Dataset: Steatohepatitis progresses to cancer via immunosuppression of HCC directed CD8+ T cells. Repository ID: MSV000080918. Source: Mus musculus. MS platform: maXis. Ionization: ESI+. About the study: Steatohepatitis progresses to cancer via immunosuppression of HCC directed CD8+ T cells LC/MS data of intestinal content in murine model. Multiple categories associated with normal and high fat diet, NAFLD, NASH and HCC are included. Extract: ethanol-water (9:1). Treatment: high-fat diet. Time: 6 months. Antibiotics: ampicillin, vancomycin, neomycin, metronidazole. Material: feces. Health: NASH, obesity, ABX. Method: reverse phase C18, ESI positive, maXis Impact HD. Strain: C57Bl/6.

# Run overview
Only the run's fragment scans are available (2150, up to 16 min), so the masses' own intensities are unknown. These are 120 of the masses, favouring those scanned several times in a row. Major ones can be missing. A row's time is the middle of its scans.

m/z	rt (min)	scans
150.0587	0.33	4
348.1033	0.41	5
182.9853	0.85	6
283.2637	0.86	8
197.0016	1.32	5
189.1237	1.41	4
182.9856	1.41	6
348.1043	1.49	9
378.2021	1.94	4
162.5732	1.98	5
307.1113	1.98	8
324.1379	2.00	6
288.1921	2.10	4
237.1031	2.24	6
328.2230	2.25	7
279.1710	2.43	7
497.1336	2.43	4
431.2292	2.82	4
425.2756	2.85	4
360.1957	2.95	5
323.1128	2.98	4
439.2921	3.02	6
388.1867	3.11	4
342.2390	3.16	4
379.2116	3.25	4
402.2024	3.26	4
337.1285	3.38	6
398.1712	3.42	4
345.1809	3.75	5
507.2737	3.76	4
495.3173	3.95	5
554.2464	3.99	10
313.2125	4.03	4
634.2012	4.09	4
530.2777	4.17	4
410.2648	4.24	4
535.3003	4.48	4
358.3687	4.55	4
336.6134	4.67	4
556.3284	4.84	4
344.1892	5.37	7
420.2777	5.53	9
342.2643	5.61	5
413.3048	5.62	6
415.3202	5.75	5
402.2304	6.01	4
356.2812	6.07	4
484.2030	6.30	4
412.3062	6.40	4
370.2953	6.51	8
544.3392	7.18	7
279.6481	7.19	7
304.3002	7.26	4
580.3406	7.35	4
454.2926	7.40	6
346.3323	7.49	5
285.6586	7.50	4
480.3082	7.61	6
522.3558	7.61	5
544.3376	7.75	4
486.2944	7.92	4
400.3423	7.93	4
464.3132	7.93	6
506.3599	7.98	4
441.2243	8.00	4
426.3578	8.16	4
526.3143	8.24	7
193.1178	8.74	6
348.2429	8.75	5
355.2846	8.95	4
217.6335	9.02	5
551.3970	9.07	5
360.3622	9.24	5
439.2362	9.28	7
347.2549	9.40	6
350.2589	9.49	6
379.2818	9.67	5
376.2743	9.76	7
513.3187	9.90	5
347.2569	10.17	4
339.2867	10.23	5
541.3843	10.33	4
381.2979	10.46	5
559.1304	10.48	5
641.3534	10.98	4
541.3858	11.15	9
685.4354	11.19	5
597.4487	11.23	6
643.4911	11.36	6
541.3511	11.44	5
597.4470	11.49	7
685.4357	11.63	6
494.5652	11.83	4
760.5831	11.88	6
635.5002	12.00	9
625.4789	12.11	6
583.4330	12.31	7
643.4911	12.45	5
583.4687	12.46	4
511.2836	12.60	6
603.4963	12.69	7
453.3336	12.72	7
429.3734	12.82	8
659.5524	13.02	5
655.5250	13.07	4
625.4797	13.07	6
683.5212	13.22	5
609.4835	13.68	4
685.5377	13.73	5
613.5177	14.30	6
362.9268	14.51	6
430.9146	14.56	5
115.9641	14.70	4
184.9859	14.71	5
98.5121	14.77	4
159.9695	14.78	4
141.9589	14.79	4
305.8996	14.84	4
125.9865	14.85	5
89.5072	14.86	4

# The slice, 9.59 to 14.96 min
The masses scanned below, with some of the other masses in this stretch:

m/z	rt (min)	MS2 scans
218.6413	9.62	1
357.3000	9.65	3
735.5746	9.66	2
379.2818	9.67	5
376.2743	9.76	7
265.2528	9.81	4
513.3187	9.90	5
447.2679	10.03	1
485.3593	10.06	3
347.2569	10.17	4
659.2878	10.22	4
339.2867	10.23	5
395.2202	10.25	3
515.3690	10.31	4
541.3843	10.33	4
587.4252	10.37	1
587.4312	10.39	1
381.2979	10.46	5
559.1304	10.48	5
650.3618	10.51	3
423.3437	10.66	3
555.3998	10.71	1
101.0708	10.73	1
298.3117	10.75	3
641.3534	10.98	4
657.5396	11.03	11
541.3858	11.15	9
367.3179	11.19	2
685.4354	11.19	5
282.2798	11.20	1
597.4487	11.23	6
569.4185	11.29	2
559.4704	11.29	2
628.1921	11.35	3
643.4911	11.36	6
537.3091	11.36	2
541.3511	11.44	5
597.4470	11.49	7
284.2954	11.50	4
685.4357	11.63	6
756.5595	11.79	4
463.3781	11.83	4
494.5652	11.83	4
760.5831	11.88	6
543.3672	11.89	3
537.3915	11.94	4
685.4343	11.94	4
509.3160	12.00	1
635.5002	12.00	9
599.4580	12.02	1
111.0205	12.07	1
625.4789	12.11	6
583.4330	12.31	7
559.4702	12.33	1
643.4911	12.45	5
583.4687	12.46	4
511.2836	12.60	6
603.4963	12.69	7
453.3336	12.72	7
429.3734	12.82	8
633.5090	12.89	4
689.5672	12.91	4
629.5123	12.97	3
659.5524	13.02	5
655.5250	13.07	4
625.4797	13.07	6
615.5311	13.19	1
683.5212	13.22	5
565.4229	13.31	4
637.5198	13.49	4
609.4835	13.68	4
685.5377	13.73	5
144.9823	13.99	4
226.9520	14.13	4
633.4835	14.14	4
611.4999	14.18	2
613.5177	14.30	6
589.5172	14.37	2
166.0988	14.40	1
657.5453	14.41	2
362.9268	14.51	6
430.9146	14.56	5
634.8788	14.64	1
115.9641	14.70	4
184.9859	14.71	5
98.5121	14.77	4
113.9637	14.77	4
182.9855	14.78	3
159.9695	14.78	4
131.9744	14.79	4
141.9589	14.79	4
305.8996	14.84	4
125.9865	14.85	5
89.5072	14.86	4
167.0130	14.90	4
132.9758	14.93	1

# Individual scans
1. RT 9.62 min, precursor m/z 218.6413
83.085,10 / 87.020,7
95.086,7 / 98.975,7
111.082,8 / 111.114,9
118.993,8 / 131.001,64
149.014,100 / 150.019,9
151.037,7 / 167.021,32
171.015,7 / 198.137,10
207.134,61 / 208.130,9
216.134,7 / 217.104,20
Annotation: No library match. No formula scored well.

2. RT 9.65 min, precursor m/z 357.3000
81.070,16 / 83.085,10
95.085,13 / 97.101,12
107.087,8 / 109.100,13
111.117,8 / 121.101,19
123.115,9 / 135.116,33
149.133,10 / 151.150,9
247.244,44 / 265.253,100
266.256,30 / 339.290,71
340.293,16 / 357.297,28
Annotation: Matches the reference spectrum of MG 18:1: C21H40O4, ion [M+H]+.
Peaks: 357.297 C21H41O4+ (precursor) | 339.290 C21H39O3+ (H2O lost) | 265.253 C18H33O+ (C3H8O3 lost) | 247.244 C18H31+ | 151.150 C11H19+ | 149.133 C11H17+ | 135.116 C10H15+ | 123.115 C9H15+ | 121.101 C9H13+ | 111.117 C8H15+ | 109.100 C8H13+ | 107.087 C8H11+ | 97.101 C7H13+ | 95.085 C7H11+ | 83.085 C6H11+ | 81.070 C6H9+

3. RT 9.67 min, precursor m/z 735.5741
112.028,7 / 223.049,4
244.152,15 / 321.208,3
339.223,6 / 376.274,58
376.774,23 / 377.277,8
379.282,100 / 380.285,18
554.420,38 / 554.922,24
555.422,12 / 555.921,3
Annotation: Comes out with scan 2, and together they fit one molecule, C21H40O4, as [M+H]+ there and [2M+Na]+ here. That would make the ion C42H80NaO8+.

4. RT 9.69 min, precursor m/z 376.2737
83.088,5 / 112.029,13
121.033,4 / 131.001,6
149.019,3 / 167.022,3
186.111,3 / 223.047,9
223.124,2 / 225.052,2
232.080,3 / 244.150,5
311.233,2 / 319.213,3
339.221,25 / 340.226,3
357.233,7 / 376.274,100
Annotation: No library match. No formula scored well.

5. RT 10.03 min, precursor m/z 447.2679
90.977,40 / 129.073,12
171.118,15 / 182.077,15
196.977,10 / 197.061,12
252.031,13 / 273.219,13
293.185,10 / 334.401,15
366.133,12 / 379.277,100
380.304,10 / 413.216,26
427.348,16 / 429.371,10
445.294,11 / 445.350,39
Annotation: Best ion formula, uncertain: C24H40NaO6+. This ion alone may not settle the call. Much of the strong signal is not assigned to this ion.

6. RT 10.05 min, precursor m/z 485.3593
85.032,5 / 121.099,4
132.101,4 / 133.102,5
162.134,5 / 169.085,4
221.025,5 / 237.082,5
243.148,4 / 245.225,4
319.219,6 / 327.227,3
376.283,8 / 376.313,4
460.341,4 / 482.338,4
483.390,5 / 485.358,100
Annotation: Best ion formula, uncertain: C31H49O4+. A better scan would help confirm this.

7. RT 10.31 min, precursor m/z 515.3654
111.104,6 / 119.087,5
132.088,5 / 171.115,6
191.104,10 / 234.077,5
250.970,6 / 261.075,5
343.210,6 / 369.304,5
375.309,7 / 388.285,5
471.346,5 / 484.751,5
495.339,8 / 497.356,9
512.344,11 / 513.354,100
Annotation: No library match. Ranked ion formulas (unconfirmed): C27H51N2O7+, score 0.22.

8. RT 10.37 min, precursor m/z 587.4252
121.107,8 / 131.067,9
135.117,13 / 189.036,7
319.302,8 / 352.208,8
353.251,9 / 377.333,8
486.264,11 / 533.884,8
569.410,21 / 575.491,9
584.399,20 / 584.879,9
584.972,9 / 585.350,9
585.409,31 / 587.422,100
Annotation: Best ion formula, uncertain: C34H60NaO6+. A better scan would help confirm this.

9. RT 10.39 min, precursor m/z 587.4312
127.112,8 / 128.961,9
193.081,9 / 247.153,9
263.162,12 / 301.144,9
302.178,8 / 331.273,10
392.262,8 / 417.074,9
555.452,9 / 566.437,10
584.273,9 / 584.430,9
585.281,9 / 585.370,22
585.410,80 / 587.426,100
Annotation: Best ion formula, uncertain: C34H60NaO6+. A better scan would help confirm this.

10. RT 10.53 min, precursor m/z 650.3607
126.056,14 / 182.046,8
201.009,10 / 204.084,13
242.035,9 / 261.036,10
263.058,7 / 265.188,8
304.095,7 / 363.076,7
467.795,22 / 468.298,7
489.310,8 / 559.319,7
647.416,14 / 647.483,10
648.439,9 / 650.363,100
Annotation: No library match. No formula scored well. Low-mass fragments fit 126.056 C6H8NO2+.

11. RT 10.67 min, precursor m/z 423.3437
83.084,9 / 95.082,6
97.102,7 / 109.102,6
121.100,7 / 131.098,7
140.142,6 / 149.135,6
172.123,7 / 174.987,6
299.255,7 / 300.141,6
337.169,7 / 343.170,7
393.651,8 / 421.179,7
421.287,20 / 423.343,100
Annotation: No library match. No formula scored well. Low-mass fragments fit 140.142 C9H18N+, 109.102 C8H13+, 97.102 C7H13+, 83.084 C6H11+.

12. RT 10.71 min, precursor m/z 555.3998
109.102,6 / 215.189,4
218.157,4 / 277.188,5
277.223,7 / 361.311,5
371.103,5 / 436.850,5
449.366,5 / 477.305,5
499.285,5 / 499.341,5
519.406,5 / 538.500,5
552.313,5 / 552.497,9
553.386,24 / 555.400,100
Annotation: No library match. No formula scored well. Losses from the precursor: C4H8 to 499.341. Low-mass fragments fit 109.102 C8H13+.

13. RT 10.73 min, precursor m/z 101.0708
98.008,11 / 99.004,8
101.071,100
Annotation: Best ion formula, uncertain: C4H9N2O+.

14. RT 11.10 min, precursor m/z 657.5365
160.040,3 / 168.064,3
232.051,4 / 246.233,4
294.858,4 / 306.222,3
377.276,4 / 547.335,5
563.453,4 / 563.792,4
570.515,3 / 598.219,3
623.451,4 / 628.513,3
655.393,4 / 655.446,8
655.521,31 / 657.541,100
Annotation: Best ion formula, uncertain: C40H74NaO5+. A better scan would help confirm this.

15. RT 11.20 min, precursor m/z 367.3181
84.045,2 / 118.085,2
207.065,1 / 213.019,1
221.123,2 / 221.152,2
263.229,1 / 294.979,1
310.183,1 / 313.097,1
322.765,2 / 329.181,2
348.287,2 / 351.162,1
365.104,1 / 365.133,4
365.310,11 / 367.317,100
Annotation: Best ion formula, uncertain: C21H44NaO3+. A better scan would help confirm this.

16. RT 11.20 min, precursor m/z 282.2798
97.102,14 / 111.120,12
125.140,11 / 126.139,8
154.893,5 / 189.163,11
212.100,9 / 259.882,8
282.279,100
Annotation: Best ion formula, uncertain: C18H36NO+.

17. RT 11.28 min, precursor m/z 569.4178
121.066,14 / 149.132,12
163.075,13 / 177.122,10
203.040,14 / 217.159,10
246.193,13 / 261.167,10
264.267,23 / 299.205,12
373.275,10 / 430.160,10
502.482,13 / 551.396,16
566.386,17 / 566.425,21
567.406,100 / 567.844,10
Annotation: Best ion formula, uncertain: C34H58NaO5+. This ion alone may not settle the call.

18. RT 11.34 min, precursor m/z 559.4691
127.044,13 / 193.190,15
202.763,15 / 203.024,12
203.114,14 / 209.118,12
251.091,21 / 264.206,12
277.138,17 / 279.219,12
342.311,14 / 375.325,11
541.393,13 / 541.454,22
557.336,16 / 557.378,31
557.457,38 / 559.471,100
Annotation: Best ion formula, uncertain: C36H63O4+. A better scan would help confirm this.

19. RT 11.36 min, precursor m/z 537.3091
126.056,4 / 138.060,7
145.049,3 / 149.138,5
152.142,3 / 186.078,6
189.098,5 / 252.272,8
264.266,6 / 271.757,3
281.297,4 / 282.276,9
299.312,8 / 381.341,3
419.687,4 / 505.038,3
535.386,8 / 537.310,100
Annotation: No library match. No formula scored well. Low-mass fragments fit 149.138 C5H17N4O+, 126.056 C6H8NO2+.

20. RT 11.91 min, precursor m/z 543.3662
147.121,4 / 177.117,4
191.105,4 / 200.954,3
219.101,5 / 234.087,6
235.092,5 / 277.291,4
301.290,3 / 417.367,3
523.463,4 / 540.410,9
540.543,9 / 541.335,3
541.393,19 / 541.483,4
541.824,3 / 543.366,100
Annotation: Best ion formula, uncertain: C31H52NaO6+. A better scan would help confirm this.

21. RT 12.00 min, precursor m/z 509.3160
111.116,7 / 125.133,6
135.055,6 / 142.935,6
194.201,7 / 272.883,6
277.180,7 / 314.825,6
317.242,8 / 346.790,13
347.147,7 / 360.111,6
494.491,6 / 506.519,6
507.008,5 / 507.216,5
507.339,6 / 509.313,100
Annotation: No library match. No formula scored well. Low-mass fragments fit 125.133 C9H17+, 111.116 C8H15+.

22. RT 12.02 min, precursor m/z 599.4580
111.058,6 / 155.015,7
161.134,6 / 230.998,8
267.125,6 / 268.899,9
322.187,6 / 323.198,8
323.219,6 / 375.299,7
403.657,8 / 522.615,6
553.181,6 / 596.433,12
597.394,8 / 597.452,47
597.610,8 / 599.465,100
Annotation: Best ion formula, uncertain: C36H64NaO5+. This ion alone may not settle the call.

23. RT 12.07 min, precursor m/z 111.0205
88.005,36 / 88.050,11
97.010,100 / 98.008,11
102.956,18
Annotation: Best ion formula, uncertain: C2H8O3P+. Much of the strong signal is not assigned to this ion.

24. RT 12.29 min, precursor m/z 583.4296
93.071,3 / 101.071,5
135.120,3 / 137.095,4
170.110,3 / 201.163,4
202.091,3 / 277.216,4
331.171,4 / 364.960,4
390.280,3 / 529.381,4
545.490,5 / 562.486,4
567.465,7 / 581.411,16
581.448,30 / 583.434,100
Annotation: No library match. No formula scored well. Low-mass fragments fit 101.071 C4H9N2O+, 93.071 C7H9+.

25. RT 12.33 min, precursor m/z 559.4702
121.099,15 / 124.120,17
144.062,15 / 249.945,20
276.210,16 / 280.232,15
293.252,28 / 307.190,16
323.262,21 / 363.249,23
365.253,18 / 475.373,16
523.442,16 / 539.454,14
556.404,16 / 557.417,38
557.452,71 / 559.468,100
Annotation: Best ion formula, uncertain: C36H63O4+. A better scan would help confirm this.

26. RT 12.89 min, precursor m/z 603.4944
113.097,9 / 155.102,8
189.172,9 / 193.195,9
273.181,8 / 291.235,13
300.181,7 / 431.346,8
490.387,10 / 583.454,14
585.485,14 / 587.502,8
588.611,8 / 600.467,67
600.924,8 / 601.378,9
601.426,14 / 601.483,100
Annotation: Ion formula C38H67O5+; adduct and structure open. A better scan would help confirm this.

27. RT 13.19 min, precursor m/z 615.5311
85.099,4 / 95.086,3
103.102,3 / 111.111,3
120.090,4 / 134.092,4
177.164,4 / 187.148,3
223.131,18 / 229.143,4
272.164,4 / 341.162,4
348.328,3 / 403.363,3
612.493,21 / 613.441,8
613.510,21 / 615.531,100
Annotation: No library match. No formula scored well. Low-mass fragments fit 95.086 C7H11+.

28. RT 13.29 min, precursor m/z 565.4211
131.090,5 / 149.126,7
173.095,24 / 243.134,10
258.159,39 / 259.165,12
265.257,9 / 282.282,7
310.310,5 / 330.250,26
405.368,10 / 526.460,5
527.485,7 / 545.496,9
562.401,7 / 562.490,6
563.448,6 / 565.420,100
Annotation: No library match. Ranked ion formulas (unconfirmed): C32H57N2O6+, score 0.11.

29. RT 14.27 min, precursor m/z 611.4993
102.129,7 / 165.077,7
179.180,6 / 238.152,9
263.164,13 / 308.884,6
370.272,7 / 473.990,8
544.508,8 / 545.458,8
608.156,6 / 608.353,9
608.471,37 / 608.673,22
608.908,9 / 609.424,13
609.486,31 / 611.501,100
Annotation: Best ion formula, uncertain: C38H68NaO4+. This ion alone may not settle the call.

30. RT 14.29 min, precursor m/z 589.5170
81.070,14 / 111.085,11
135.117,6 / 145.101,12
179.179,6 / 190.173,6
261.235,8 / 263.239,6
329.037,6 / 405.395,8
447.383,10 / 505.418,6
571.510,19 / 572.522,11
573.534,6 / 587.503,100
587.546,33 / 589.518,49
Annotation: Best ion formula, uncertain: C38H69O4+. A better scan would help confirm this.

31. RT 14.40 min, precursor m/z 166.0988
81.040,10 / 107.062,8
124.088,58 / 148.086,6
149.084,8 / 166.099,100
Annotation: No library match. Ranked ion formulas (unconfirmed): C8H12N3O+, score 0.08. Losses from the precursor: C2H2O to 124.088.

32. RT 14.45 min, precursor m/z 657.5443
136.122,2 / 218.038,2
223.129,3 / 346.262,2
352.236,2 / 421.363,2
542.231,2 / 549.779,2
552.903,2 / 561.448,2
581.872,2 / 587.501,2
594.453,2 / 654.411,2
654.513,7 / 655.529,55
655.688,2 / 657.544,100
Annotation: Best ion formula, uncertain: C40H74NaO5+. A better scan would help confirm this.

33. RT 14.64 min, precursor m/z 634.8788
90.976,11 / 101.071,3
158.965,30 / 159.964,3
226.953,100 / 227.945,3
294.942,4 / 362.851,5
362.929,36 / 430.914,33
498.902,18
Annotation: Likely salt cluster ion. (p = 0.80)

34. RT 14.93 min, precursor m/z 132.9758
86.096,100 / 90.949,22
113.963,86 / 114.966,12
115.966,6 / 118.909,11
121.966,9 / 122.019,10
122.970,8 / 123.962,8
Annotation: Likely inorganic or metal-containing ion. A better scan would help confirm this. (p = 0.60)

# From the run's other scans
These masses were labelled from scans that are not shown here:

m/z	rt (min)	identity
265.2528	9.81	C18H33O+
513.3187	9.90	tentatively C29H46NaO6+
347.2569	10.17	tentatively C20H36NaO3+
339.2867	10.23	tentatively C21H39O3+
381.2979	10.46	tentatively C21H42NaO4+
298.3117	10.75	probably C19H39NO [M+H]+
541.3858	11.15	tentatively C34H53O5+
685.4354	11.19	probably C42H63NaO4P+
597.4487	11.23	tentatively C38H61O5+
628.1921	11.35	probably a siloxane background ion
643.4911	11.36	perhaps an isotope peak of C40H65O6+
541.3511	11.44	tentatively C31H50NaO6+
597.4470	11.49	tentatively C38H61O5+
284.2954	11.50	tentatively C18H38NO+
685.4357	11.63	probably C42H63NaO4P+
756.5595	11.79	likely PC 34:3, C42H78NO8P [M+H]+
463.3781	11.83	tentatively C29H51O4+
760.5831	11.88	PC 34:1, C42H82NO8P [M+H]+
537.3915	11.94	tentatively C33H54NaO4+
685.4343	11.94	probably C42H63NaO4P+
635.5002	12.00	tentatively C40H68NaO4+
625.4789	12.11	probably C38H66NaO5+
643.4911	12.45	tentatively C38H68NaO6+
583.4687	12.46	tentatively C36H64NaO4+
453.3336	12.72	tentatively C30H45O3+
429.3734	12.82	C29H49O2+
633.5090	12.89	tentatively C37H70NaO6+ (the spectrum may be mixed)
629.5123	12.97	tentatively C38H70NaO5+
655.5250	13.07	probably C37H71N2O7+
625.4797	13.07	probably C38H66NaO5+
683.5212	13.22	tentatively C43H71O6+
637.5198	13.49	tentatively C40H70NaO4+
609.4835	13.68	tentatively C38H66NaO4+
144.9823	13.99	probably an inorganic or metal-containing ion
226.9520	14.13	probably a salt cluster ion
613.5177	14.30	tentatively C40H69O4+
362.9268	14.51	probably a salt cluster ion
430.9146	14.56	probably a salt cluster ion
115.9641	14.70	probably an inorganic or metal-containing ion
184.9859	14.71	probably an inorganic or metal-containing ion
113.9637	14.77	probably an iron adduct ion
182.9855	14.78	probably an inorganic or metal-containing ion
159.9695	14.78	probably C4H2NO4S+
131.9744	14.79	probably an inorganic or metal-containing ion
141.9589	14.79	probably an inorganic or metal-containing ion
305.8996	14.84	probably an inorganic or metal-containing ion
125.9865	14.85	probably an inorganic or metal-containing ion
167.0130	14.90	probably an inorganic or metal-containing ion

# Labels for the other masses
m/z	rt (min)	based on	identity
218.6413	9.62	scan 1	no label
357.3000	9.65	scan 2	putatively MG 18:1, C21H40O4 [M+H]+
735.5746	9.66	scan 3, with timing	probably [2M+Na]+ of the molecule that gives 357.3000 (putatively MG 18:1)
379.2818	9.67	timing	probably [M+Na]+ of the molecule that gives 357.3000 (putatively MG 18:1)
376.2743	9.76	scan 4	no label
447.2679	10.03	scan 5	tentatively C24H40NaO6+ (the spectrum may be mixed)
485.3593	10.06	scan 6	tentatively C31H49O4+
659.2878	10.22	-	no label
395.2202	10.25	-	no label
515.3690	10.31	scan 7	no label
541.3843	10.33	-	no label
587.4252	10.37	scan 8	tentatively C34H60NaO6+
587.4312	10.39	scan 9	tentatively C34H60NaO6+
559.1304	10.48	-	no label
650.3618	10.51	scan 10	no label
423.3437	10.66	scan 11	no label
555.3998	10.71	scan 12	no label
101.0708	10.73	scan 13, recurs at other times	tentatively C4H9N2O+ (perhaps background, or a peak's tail)
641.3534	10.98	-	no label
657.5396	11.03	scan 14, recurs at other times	tentatively C40H74NaO5+ (perhaps background, or a peak's tail)
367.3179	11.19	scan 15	tentatively C21H44NaO3+
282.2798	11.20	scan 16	tentatively C18H36NO+
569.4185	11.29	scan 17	tentatively C34H58NaO5+
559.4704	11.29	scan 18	tentatively C36H63O4+
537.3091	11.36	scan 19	no label
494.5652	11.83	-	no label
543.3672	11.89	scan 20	tentatively C31H52NaO6+
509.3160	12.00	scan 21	no label
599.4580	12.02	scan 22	tentatively C36H64NaO5+
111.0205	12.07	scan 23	tentatively C2H8O3P+ (the spectrum may be mixed)
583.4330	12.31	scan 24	no label
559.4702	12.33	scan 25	tentatively C36H63O4+
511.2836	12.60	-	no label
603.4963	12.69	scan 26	probably C38H67O5+
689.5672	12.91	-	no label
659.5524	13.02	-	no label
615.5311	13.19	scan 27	no label
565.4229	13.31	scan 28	no label
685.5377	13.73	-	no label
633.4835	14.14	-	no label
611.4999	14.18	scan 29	tentatively C38H68NaO4+
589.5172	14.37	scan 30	tentatively C38H69O4+
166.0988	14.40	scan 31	no label
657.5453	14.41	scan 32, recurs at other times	tentatively C40H74NaO5+ (perhaps background, or a peak's tail)
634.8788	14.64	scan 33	probably a salt cluster ion
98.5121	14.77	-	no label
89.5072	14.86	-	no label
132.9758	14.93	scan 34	probably an inorganic or metal-containing ion

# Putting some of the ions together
- At 9.65 min, 3 masses probably come from one molecule, putatively MG 18:1 (C21H40O4): 357.3000 [M+H]+, 379.2818 [M+Na]+ and 735.5746 [2M+Na]+.